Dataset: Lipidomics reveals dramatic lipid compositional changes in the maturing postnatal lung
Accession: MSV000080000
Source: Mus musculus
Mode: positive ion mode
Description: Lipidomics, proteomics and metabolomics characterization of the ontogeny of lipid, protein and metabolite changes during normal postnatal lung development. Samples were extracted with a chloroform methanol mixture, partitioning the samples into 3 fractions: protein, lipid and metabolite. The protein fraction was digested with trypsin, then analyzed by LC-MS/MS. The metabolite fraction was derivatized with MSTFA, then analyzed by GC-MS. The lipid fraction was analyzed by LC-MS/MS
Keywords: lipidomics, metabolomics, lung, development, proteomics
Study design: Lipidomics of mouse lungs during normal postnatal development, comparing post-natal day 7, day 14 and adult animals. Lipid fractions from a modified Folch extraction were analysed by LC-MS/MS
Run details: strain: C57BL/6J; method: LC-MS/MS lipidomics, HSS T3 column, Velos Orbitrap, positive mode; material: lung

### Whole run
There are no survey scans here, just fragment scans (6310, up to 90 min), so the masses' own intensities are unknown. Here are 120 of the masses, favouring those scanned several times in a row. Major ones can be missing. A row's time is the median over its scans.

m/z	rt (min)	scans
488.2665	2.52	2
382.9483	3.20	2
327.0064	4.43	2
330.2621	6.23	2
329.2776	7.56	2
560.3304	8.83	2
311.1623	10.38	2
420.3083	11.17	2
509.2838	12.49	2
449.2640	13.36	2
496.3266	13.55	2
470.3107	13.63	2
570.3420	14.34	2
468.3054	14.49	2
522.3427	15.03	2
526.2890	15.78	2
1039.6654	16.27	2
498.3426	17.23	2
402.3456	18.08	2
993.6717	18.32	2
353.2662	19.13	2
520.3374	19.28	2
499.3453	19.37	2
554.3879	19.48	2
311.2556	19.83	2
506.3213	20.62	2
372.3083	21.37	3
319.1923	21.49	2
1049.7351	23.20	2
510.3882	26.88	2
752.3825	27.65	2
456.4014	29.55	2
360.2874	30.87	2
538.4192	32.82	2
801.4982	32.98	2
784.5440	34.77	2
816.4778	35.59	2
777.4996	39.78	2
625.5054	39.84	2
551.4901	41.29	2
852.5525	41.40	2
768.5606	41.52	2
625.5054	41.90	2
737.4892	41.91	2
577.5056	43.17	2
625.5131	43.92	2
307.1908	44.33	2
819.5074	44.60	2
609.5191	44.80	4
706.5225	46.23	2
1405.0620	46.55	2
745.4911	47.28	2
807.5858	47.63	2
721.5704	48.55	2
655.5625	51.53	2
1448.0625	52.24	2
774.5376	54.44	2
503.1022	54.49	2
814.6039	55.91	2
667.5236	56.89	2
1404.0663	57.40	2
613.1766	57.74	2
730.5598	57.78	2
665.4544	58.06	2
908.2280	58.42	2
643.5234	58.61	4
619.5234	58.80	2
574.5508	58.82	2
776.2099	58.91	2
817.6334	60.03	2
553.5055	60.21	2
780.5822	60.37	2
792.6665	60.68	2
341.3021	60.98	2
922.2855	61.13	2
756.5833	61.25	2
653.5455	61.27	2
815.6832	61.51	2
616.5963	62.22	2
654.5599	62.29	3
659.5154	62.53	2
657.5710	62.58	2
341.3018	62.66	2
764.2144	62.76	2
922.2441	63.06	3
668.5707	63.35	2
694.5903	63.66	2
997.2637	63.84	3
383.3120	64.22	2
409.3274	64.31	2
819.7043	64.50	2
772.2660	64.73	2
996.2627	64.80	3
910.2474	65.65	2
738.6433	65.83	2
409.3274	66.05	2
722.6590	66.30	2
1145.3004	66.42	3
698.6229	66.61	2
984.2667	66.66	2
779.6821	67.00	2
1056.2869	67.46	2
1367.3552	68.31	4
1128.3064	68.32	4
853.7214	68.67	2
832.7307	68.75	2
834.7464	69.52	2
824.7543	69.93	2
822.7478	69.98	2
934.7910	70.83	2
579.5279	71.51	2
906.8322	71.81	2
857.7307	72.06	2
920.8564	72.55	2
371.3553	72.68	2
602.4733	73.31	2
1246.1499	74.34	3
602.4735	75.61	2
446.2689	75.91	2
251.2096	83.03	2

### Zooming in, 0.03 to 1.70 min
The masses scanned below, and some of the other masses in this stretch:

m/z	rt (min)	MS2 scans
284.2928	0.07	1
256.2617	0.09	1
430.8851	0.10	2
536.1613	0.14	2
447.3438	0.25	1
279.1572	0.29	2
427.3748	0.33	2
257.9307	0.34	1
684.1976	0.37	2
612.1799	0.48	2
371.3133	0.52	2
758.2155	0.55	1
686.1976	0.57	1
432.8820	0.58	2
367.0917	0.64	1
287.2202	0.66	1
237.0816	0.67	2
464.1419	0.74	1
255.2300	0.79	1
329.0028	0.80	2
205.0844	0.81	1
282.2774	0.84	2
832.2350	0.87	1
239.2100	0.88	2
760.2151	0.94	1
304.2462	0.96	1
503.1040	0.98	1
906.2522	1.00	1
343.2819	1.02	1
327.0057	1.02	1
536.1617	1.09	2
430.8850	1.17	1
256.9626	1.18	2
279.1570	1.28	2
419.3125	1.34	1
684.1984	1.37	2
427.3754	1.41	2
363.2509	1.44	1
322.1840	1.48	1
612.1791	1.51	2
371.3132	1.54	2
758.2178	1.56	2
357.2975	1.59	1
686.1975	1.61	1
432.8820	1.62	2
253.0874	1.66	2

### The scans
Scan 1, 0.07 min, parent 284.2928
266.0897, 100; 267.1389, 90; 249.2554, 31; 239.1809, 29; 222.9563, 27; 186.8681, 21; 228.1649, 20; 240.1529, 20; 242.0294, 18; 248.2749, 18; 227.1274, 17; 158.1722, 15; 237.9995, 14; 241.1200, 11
Tentative composition C18H38NO+. Some main peaks are unassigned, so the spectrum may be mixed.

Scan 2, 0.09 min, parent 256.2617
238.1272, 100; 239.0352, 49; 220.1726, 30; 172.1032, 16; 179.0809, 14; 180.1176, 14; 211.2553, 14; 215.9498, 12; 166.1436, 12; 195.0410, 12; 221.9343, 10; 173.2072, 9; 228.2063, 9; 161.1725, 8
Tentative composition C16H34NO+. Some main peaks are unassigned, so the spectrum may be mixed.

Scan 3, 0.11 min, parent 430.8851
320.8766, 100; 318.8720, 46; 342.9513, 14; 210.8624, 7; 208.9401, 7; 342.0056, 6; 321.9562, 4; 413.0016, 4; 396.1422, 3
Reads as inorganic or metal-containing ion.

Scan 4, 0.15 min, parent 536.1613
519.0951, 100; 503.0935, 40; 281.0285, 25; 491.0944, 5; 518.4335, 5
Reads as siloxane background ion. This scan alone may not settle the call.

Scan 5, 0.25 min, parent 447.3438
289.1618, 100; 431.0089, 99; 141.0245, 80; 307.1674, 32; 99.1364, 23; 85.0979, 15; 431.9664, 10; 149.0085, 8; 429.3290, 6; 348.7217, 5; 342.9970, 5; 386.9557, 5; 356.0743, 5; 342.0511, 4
Tentative composition C28H47O4+. Some main peaks are unassigned, so the spectrum may be mixed.

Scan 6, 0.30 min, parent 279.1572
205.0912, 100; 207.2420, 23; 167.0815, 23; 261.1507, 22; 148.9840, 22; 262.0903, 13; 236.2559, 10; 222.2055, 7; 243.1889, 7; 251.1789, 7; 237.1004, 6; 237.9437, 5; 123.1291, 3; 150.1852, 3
Tentative composition C16H23O4+. This scan alone may not settle the call. Some main peaks are unassigned, so the spectrum may be mixed.

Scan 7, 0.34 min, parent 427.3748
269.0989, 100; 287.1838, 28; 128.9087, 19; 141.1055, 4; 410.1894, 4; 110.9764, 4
Ion formula C26H51O4+; adduct and structure open. This scan alone may not settle the call. Some main peaks are unassigned, so the spectrum may be mixed.

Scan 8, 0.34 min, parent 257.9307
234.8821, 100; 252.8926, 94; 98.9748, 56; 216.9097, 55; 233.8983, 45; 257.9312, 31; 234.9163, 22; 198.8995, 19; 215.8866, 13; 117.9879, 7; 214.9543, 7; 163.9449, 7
Reads as inorganic or metal-containing ion.

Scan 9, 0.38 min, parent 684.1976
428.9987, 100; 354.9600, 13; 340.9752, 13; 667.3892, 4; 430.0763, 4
Reads as siloxane background ion. This scan alone may not settle the call.

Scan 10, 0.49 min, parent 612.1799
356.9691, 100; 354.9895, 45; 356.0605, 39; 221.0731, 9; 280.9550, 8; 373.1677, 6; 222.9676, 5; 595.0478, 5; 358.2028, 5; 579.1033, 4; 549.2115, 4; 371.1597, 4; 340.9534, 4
Reads as siloxane background ion. This scan alone may not settle the call.

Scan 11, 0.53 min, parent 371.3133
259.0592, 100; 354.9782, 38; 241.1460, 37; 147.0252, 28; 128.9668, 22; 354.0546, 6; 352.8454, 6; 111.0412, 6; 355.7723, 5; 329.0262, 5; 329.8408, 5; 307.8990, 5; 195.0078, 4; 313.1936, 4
Ion formula C22H43O4+; adduct and structure open. This scan alone may not settle the call. Some main peaks are unassigned, so the spectrum may be mixed.

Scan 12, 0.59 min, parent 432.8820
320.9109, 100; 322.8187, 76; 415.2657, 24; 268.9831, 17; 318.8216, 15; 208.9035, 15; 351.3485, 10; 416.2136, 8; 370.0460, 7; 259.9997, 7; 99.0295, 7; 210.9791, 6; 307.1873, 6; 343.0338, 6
Reads as inorganic or metal-containing ion. This scan alone may not settle the call.

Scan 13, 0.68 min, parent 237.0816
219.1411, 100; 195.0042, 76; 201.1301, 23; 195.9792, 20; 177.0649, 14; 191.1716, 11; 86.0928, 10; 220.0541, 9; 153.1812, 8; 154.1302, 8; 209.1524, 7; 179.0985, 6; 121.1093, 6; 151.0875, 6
Reads as inorganic or metal-containing ion. This scan alone may not settle the call.

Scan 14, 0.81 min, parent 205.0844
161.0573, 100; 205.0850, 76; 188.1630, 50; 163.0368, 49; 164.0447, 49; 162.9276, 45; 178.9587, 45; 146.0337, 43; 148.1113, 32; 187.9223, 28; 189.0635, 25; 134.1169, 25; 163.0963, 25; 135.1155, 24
No confident match or formula.

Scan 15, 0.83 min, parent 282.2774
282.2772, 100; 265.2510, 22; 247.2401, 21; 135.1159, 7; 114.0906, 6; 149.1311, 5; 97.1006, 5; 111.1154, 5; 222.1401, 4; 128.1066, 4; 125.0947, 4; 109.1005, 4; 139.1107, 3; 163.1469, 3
Tentatively the lipid FA 18:1 amide (C18H35NO, [M+H]+).
Peaks: m/z 282.2772 precursor | m/z 265.2510 C18H33O+ | m/z 247.2401 C18H31+ | m/z 149.1311 C11H17+ | m/z 139.1107 C9H15O+ | m/z 135.1159 C10H15+ | m/z 128.1066 C7H14NO+ | m/z 125.0947 C8H13O+ | m/z 114.0906 C6H12NO+ | m/z 111.1154 C8H15+ | m/z 109.1005 C8H13+ | m/z 97.1006 C7H13+

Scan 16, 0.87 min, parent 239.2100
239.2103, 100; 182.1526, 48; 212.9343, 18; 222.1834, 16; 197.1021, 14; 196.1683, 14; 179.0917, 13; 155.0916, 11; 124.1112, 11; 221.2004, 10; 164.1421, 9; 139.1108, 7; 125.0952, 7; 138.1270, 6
Ion formula C14H27N2O+; adduct and structure open.
Peaks: m/z 239.2103 precursor | m/z 222.1834 C14H24NO+ | m/z 221.2004 C14H25N2+ | m/z 196.1683 C12H22NO+ | m/z 182.1526 C11H20NO+ | m/z 164.1421 C11H18N+ | m/z 139.1108 C9H15O+ | m/z 138.1270 C9H16N+ | m/z 125.0952 C8H13O+ | m/z 124.1112 C8H14N+

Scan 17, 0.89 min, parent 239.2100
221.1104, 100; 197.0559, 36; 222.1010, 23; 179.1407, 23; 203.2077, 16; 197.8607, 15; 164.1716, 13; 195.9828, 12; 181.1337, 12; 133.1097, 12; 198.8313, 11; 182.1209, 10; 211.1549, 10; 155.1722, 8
Ion formula C14H27N2O+; adduct and structure open. This scan alone may not settle the call. Some main peaks are unassigned, so the spectrum may be mixed.

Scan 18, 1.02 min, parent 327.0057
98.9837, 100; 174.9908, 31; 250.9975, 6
Tentative composition C9H19Cl3O4P+.
Candidates for C9H18Cl3O4P [M+H]+, with the chance of each: Tris(2-chloropropyl) phosphate, CC(Cl)COP(=O)(OCC(C)Cl)OCC(C)Cl, p=0.22 | Tris(1-chloro-2-propyl)phosphate, CC(CCl)OP(=O)(OC(C)CCl)OC(C)CCl, p=0.17 | bis(1-chloropropan-2-yl) 2-chloropropyl phosphate, CC(Cl)COP(=O)(OC(C)CCl)OC(C)CCl, p=0.06 | 1-chloropropan-2-yl bis(2-chloropropyl) phosphate, CC(Cl)COP(=O)(OCC(C)Cl)OC(C)CCl, p=0.04 | Tris(3-chloropropyl) phosphate, O=P(OCCCCl)(OCCCCl)OCCCCl, p=0.04 | not listed, p=0.47

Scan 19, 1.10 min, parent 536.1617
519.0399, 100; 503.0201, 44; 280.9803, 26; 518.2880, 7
Reads as siloxane background ion. This scan alone may not settle the call.

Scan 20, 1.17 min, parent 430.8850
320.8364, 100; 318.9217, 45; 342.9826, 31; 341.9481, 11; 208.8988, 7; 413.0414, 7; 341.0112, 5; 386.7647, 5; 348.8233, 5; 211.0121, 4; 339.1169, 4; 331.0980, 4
Reads as inorganic or metal-containing ion.

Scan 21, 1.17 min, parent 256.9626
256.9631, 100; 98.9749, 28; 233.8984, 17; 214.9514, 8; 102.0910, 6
Reads as inorganic or metal-containing ion.

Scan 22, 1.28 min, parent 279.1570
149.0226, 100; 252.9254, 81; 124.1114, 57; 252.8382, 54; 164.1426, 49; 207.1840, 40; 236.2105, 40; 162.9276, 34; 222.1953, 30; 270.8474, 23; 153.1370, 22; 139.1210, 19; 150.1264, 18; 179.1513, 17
C16H23O4+; most likely C16H22O4 as [M+H]+. No structure assigned.

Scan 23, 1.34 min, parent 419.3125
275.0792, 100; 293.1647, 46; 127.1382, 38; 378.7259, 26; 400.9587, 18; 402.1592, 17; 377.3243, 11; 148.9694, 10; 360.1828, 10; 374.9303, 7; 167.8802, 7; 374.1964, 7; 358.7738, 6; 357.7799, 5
Tentative composition C26H43O4+. This scan alone may not settle the call. Some main peaks are unassigned, so the spectrum may be mixed.

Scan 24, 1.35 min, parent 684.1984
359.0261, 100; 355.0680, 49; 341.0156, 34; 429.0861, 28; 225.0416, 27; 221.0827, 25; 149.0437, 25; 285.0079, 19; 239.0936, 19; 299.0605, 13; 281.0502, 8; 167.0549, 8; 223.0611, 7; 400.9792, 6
Reads as siloxane background ion.

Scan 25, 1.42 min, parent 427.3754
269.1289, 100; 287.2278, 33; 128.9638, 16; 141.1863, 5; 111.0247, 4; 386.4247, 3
Ion formula C26H51O4+; adduct and structure open. This scan alone may not settle the call. Some main peaks are unassigned, so the spectrum may be mixed.

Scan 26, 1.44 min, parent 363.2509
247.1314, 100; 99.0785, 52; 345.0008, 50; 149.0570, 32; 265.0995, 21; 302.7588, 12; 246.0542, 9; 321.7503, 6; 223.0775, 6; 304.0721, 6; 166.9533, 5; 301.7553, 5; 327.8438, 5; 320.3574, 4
Tentative composition C22H35O4+. Some main peaks are unassigned, so the spectrum may be mixed.

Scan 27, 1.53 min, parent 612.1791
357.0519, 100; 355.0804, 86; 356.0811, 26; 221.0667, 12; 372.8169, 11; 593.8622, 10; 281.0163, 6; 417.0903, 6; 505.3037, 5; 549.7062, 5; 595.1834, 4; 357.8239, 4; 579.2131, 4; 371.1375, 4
Formula candidates: C27H35NO13P+ 0.10.

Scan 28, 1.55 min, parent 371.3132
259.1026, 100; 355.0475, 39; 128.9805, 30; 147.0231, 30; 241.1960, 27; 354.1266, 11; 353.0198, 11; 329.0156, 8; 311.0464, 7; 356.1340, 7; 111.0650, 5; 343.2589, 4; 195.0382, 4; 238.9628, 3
Ion formula C22H43O4+; adduct and structure open. This scan alone may not settle the call. Some main peaks are unassigned, so the spectrum may be mixed.

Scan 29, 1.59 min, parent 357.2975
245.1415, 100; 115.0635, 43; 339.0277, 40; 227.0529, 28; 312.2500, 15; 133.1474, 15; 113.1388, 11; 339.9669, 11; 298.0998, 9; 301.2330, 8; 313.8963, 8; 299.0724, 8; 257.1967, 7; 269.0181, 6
Tentative composition C21H41O4+. This scan alone may not settle the call. Some main peaks are unassigned, so the spectrum may be mixed.

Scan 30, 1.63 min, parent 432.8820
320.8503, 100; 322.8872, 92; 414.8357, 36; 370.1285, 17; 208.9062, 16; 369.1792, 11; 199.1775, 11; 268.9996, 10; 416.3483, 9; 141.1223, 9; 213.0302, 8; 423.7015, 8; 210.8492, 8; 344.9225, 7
Reads as inorganic or metal-containing ion. This scan alone may not settle the call.

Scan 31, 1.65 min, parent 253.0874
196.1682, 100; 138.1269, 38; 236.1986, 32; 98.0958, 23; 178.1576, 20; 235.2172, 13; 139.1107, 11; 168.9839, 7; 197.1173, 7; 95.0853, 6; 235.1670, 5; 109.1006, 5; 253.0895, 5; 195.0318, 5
Fragments with one fitting formula: 95.0853 C7H11+.

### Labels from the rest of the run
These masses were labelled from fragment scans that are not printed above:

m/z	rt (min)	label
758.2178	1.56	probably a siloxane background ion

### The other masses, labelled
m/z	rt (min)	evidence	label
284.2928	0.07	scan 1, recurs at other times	tentatively C18H38NO+ (the spectrum may be mixed) (perhaps background, or a peak's tail)
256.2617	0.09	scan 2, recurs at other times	tentatively C16H34NO+ (the spectrum may be mixed) (perhaps background, or a peak's tail)
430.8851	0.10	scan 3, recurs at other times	probably an inorganic or metal-containing ion (perhaps background, or a peak's tail)
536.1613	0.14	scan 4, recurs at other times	probably a siloxane background ion (perhaps background, or a peak's tail)
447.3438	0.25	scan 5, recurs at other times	tentatively C28H47O4+ (the spectrum may be mixed) (perhaps background, or a peak's tail)
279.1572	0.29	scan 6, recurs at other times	tentatively C16H23O4+ (the spectrum may be mixed) (perhaps background, or a peak's tail)
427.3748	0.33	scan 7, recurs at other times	probably C26H51O4+ (the spectrum may be mixed) (perhaps background, or a peak's tail)
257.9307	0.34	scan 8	probably an inorganic or metal-containing ion
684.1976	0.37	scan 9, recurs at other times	probably a siloxane background ion (perhaps background, or a peak's tail)
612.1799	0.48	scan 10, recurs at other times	probably a siloxane background ion (perhaps background, or a peak's tail)
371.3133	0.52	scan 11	probably C22H43O4+ (the spectrum may be mixed)
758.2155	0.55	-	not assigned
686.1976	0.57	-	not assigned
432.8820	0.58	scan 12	probably an inorganic or metal-containing ion
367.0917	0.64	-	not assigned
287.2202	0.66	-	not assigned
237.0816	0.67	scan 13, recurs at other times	probably an inorganic or metal-containing ion (perhaps background, or a peak's tail)
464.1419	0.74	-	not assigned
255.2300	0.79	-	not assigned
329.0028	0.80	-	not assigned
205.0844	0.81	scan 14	not assigned
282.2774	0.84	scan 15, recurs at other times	tentatively FA 18:1 amide, C18H35NO [M+H]+, usually a lab contaminant (perhaps background, or a peak's tail)
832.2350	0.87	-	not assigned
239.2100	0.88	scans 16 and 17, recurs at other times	C14H27N2O+ (perhaps background, or a peak's tail)
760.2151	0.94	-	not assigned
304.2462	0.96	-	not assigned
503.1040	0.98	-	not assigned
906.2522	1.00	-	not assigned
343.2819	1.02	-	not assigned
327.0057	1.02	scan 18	tentatively C9H19Cl3O4P+
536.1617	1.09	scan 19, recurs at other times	probably a siloxane background ion (perhaps background, or a peak's tail)
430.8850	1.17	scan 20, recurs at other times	probably an inorganic or metal-containing ion (perhaps background, or a peak's tail)
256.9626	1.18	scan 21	probably an inorganic or metal-containing ion
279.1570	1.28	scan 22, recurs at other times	probably C16H22O4 [M+H]+ (perhaps background, or a peak's tail)
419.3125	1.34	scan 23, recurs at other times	tentatively C26H43O4+ (the spectrum may be mixed) (perhaps background, or a peak's tail)
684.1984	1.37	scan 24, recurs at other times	probably a siloxane background ion (perhaps background, or a peak's tail)
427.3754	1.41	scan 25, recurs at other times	probably C26H51O4+ (the spectrum may be mixed) (perhaps background, or a peak's tail)
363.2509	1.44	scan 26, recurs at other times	tentatively C22H35O4+ (the spectrum may be mixed) (perhaps background, or a peak's tail)
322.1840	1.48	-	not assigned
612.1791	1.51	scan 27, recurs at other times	not assigned (perhaps background, or a peak's tail)
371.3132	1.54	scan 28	probably C22H43O4+ (the spectrum may be mixed)
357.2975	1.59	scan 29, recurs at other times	tentatively C21H41O4+ (the spectrum may be mixed) (perhaps background, or a peak's tail)
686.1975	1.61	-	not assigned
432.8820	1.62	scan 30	probably an inorganic or metal-containing ion
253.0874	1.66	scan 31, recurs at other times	not assigned (perhaps background, or a peak's tail)